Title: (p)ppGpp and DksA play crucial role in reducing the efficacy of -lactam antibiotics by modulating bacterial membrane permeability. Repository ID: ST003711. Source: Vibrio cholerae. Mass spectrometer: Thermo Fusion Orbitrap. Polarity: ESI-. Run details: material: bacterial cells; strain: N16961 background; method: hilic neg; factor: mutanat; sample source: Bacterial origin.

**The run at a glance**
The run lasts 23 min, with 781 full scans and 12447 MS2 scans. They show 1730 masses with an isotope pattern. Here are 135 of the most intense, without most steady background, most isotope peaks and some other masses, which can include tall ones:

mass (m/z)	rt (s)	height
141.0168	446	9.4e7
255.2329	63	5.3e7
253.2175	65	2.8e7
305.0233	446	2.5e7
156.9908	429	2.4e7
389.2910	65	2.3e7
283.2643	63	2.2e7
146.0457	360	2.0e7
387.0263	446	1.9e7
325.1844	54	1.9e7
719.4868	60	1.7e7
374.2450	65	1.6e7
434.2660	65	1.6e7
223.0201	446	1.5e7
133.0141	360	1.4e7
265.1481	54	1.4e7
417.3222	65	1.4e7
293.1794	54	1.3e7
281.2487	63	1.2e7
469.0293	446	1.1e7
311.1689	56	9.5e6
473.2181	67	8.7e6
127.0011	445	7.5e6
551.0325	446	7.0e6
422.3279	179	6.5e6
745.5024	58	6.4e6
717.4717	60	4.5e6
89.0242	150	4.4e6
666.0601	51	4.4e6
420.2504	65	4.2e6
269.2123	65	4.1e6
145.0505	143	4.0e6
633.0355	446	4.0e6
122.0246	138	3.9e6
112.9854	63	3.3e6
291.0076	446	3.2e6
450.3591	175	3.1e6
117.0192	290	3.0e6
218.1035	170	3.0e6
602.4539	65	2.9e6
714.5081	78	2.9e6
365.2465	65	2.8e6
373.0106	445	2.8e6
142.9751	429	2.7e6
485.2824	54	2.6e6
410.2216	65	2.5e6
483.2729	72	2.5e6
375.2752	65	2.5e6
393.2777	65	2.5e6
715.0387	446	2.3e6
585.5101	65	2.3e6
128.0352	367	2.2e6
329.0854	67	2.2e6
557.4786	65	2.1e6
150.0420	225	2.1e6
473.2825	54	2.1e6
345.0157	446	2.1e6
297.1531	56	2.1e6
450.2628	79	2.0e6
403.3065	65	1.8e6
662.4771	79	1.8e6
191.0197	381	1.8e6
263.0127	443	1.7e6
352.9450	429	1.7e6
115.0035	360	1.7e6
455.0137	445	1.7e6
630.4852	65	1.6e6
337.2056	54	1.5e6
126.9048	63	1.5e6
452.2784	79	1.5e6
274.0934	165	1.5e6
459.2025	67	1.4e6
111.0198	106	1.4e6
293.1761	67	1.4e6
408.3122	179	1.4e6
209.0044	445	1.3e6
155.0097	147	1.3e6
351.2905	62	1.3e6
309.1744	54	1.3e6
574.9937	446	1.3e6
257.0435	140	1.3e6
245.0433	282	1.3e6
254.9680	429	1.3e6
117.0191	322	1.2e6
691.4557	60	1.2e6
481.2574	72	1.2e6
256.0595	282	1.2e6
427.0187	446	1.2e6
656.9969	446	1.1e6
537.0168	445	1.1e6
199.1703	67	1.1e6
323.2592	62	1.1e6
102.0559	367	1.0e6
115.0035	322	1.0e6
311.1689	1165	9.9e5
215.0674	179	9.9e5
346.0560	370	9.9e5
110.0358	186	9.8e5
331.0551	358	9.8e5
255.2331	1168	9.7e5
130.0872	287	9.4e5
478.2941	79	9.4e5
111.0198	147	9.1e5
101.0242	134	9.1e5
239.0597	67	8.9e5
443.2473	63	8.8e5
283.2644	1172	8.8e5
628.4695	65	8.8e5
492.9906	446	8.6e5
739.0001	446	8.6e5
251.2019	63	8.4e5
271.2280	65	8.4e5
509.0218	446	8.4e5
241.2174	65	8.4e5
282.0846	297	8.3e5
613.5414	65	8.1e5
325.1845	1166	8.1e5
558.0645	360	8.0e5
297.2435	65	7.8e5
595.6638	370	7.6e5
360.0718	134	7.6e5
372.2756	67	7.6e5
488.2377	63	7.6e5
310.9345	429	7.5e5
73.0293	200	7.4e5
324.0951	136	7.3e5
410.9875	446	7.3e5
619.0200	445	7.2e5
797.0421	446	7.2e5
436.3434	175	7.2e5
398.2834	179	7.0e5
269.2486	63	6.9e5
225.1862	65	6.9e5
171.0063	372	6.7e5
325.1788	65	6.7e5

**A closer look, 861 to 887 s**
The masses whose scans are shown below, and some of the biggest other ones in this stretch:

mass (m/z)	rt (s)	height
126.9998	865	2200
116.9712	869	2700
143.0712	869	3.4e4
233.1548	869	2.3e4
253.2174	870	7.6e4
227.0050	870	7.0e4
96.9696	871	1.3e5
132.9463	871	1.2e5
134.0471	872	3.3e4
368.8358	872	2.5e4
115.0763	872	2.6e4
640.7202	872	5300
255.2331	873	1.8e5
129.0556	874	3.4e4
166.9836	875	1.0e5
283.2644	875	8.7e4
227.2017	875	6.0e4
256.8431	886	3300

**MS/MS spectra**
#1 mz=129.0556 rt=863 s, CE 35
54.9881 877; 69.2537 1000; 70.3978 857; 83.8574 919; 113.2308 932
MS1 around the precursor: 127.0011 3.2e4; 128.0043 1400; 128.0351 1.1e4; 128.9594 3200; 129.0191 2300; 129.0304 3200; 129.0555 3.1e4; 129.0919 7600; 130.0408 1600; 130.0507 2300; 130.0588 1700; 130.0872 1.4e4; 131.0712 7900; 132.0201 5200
Composition C6H9O3-; not identified further. A better scan would help confirm this. Some main peaks are unassigned, so the spectrum may be mixed.

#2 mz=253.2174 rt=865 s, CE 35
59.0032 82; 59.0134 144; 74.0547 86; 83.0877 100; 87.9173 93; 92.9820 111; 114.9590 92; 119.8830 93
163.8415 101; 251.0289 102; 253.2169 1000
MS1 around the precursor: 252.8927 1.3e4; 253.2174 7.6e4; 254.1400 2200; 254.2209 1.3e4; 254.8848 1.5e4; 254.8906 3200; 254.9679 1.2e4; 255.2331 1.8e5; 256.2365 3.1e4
Best ion formula, uncertain: C16H29O2-.

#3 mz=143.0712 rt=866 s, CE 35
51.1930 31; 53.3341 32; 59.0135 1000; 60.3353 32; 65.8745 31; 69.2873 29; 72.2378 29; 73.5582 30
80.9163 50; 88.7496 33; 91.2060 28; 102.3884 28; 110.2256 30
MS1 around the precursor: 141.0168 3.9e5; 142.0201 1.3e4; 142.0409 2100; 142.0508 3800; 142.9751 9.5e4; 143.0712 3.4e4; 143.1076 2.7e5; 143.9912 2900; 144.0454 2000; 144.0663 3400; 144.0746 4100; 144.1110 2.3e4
Ion C7H11O3-, likely [M-H]- of C7H12O3; structure open. The spectrum may be mixed.
Annotated peaks:
59.0135 C2H3O2- loss of C5H8O

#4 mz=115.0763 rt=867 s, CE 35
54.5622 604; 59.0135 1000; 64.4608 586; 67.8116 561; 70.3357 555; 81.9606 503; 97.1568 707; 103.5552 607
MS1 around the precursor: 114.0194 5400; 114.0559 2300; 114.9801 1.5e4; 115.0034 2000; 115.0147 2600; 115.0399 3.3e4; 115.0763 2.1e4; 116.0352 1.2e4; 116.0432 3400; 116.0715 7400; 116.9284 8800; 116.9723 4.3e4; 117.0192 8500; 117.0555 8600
Best ion formula, uncertain: C6H11O2-. Some main peaks are unassigned, so the spectrum may be mixed. The spectrum may be mixed.

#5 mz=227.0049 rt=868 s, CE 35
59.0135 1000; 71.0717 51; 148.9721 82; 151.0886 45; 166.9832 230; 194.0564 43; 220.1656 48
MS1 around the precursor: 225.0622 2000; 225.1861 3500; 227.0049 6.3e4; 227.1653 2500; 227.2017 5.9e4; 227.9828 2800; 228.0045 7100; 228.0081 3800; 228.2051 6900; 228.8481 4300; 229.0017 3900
Neutral losses: C2H4O2 to 166.9832.

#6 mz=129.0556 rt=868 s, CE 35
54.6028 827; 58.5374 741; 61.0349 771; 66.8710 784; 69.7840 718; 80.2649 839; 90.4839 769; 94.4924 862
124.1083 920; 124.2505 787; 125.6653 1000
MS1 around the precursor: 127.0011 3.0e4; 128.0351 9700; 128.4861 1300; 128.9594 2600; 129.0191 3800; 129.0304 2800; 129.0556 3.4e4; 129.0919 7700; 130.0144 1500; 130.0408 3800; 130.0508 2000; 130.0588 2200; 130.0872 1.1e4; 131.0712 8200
Composition C6H9O3-; not identified further. A better scan would help confirm this. Some main peaks are unassigned, so the spectrum may be mixed.

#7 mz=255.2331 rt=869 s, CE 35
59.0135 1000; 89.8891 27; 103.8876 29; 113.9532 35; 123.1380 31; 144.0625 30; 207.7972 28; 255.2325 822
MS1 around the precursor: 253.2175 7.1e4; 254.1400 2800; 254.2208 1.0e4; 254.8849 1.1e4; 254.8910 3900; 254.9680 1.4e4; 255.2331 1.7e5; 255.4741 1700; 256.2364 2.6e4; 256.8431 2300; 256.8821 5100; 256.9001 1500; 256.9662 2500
Ion C16H31O2-, likely [M-H]- of C16H32O2; structure open.
Annotated peaks:
255.2325 C16H31O2- (precursor)
59.0135 C2H3O2- loss of C14H28
Ranked candidates for C16H32O2 [M-H]-:
Tetradecyl acetate, CCCCCCCCCCCCCCOC(C)=O 0.13
tetradecan-2-yl acetate, CCCCCCCCCCCCC(C)OC(C)=O 0.03
none of these 0.84

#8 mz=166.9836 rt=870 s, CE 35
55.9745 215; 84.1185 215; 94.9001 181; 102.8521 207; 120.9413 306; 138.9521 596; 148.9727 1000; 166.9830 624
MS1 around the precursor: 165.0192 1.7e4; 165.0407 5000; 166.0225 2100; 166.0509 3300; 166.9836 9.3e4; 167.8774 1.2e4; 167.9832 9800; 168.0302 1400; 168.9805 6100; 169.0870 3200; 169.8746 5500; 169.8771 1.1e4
Neutral losses: H2O to 148.9727, C2H4 to 138.9521, C2H6O to 120.9413.

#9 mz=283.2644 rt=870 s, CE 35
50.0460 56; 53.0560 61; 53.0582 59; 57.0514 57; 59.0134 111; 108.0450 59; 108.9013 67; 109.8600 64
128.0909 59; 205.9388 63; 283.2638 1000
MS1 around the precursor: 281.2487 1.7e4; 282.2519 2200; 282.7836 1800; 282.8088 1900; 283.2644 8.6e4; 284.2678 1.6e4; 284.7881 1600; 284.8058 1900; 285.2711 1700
Composition C18H35O2-; not identified further.

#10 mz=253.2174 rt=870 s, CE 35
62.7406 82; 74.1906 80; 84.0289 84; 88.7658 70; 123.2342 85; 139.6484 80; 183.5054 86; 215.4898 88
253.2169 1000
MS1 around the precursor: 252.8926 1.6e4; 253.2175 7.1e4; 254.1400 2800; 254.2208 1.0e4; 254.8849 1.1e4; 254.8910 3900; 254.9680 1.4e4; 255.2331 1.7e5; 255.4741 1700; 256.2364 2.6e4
Best ion formula, uncertain: C16H29O2-. A better scan would help confirm this.

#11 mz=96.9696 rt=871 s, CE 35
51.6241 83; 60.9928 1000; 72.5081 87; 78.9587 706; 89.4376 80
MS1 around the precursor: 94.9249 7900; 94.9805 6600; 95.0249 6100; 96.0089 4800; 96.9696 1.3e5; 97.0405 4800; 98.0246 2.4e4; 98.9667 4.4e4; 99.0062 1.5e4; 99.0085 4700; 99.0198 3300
Ion CH2ClO3-, likely [M-H]- of CH3ClO3; structure open. A better scan would help confirm this.
Annotated peaks:
78.9587 CClO2- loss of H2O
60.9928 CHO3- loss of HCl
Ranked candidates:
chloromethanetriol, OC(O)(O)Cl as [M-H]- 0.24
Carbonic acid, O=C(O)O as [M+Cl]- 0.06
none of these 0.70

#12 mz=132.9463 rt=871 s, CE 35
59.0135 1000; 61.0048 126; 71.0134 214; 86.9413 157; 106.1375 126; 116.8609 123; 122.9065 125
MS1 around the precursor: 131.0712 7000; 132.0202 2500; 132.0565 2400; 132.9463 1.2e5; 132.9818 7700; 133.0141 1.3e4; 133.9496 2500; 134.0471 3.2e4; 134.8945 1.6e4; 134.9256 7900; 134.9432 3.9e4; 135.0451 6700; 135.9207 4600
Neutral losses: CH2O2 to 86.9413.

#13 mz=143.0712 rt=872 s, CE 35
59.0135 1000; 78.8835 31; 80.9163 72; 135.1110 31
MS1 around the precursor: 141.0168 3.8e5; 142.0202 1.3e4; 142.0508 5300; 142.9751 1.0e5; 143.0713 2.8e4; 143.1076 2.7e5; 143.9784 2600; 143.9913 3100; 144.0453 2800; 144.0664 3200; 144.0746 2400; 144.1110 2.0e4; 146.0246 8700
Ion C7H11O3-, likely [M-H]- of C7H12O3; structure open. The spectrum may be mixed.
Annotated peaks:
59.0135 C2H3O2- loss of C5H8O

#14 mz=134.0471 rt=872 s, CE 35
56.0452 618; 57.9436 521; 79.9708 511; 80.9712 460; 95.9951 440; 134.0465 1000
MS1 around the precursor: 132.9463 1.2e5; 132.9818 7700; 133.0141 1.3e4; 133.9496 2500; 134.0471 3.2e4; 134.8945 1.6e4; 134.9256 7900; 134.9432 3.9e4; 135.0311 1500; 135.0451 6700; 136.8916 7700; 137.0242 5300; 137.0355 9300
Best ion formula, uncertain: C5H4N5-. A better scan would help confirm this. Some main peaks are unassigned, so the spectrum may be mixed.

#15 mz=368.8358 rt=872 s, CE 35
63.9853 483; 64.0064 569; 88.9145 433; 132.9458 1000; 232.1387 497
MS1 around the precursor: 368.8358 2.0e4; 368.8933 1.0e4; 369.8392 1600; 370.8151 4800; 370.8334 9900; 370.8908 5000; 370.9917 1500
Likely inorganic or metal-containing ion.

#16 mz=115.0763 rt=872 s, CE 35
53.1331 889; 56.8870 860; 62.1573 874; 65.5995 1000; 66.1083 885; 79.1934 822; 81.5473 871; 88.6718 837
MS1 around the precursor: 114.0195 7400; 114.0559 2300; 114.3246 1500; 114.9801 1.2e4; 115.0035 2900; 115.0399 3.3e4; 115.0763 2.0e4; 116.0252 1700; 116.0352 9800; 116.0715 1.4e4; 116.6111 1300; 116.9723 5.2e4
Composition C6H11O2-; not identified further. A better scan would help confirm this. Some main peaks are unassigned, so the spectrum may be mixed. The spectrum may be mixed.

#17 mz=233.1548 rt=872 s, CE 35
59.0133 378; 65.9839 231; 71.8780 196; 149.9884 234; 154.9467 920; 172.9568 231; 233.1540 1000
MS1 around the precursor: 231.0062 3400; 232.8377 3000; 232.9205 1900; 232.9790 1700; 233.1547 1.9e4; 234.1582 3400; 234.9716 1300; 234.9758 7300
Composition C15H21O2-; not identified further. A better scan would help confirm this. Some main peaks are unassigned, so the spectrum may be mixed.

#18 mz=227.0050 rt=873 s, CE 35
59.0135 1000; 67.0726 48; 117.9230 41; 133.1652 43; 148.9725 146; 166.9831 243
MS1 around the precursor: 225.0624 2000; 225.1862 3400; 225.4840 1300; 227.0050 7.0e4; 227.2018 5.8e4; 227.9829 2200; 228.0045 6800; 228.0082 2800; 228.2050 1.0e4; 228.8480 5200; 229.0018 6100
Neutral losses: C2H4O2 to 166.9831. Formula candidates: C8H8N2O2PS-, score 0.10.

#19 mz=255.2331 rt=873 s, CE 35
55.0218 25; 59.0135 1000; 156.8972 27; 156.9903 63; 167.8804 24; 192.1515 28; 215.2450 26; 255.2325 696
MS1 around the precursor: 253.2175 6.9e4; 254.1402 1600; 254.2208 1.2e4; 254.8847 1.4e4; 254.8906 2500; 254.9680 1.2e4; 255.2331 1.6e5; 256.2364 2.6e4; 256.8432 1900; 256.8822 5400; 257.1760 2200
Ion C16H31O2-, likely [M-H]- of C16H32O2; structure open.
Annotated peaks:
255.2325 C16H31O2- (precursor)
59.0135 C2H3O2- loss of C14H28
Ranked candidates for C16H32O2 [M-H]-:
Tetradecyl acetate, CCCCCCCCCCCCCCOC(C)=O 0.13
none of these 0.87

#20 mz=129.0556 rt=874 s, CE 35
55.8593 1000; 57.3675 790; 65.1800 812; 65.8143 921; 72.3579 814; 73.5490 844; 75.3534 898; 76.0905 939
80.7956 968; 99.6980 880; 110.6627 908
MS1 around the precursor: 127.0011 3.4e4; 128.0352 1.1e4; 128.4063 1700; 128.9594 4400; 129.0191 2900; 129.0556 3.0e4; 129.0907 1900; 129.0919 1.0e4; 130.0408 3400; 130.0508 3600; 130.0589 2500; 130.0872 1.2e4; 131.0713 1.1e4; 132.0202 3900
Best ion formula, uncertain: C6H9O3-. A better scan would help confirm this. Some main peaks are unassigned, so the spectrum may be mixed.

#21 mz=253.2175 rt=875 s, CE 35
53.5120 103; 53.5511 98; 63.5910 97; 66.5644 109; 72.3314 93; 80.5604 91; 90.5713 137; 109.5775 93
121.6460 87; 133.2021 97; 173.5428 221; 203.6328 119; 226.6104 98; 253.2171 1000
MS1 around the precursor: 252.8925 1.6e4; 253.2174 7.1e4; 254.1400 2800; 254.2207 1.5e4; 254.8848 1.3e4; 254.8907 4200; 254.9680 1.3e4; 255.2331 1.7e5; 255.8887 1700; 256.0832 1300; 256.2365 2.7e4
Best ion formula, uncertain: C16H29O2-. A better scan would help confirm this.

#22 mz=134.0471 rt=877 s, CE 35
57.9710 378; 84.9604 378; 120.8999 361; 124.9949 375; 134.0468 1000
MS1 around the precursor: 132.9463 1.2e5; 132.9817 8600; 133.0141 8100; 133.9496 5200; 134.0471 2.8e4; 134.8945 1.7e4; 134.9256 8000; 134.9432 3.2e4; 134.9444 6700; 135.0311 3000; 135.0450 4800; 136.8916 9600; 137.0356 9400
Composition C5H4N5-; not identified further. A better scan would help confirm this. Some main peaks are unassigned, so the spectrum may be mixed.

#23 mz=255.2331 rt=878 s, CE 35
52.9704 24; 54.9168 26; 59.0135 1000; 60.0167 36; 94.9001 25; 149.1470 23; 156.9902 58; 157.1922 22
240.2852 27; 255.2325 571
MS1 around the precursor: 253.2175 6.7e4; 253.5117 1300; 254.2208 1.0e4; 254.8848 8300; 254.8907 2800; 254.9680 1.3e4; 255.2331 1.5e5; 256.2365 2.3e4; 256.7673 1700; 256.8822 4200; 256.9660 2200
Composition C16H31O2-; not identified further. A better scan would help confirm this.
Annotated peaks:
255.2325 C16H31O2- (precursor)
59.0135 C2H3O2- loss of C14H28
Ranked candidates for C16H32O2 [M-H]-:
Tetradecyl acetate, CCCCCCCCCCCCCCOC(C)=O 0.20
none of these 0.80

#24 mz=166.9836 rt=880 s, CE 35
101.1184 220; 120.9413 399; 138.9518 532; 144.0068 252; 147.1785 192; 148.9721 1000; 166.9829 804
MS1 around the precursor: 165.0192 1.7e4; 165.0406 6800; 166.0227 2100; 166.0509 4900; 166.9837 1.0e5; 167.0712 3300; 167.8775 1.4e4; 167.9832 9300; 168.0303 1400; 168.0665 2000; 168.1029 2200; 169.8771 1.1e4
Likely inorganic or metal-containing ion. A better scan would help confirm this.

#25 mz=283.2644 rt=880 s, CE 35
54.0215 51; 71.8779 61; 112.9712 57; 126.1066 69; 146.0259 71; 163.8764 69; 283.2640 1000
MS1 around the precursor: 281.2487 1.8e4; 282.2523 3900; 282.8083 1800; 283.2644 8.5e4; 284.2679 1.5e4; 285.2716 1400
Best ion formula, uncertain: C18H35O2-.

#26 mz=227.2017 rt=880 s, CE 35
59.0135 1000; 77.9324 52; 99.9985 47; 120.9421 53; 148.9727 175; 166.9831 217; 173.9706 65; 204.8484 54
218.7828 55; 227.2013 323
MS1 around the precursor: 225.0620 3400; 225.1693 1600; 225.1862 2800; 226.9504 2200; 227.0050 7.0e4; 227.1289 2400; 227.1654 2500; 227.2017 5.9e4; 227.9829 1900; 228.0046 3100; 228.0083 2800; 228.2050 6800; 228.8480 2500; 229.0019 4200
Ion C14H27O2-, likely [M-H]- of C14H28O2; structure open. A better scan would help confirm this. The spectrum may be mixed.
Annotated peaks:
227.2013 C14H27O2- (precursor)
59.0135 C2H3O2- loss of C12H24
Ranked candidates for C14H28O2 [M-H]-:
Dodecyl acetate, CCCCCCCCCCCCOC(C)=O 0.22
none of these 0.78

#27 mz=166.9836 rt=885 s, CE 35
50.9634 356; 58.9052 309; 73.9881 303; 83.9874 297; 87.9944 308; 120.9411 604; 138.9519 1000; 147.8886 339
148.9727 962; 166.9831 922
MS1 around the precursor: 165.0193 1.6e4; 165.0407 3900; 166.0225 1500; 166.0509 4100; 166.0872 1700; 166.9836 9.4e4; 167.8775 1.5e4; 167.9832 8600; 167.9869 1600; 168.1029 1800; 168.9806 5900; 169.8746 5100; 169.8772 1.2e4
Likely inorganic or metal-containing ion.

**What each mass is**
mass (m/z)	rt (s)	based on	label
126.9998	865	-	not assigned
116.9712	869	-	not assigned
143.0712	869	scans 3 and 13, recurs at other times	probably C7H12O3 [M-H]- (the spectrum may be mixed) (perhaps background, or a peak's tail)
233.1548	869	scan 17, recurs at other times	probably C15H21O2- (the spectrum may be mixed) (perhaps background, or a peak's tail)
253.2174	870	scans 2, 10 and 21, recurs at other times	tentatively C16H29O2- (perhaps background, or a peak's tail)
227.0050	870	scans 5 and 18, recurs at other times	not assigned (perhaps background, or a peak's tail)
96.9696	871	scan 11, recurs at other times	probably CH3ClO3 [M-H]- (perhaps background, or a peak's tail)
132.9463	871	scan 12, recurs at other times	not assigned (perhaps background, or a peak's tail)
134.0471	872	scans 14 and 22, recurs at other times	tentatively C5H4N5- (the spectrum may be mixed) (perhaps background, or a peak's tail)
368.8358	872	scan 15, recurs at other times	probably an inorganic or metal-containing ion (perhaps background, or a peak's tail)
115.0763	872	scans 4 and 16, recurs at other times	tentatively C6H11O2- (the spectrum may be mixed) (perhaps background, or a peak's tail)
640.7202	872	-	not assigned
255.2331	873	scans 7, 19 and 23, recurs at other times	probably C16H32O2 [M-H]- (perhaps background, or a peak's tail)
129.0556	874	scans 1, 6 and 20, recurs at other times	probably C6H9O3- (the spectrum may be mixed) (perhaps background, or a peak's tail)
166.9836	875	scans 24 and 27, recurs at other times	probably an inorganic or metal-containing ion (perhaps background, or a peak's tail)
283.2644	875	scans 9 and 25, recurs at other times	probably C18H35O2- (perhaps background, or a peak's tail)
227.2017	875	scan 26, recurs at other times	probably C14H28O2 [M-H]- (the spectrum may be mixed) (perhaps background, or a peak's tail)
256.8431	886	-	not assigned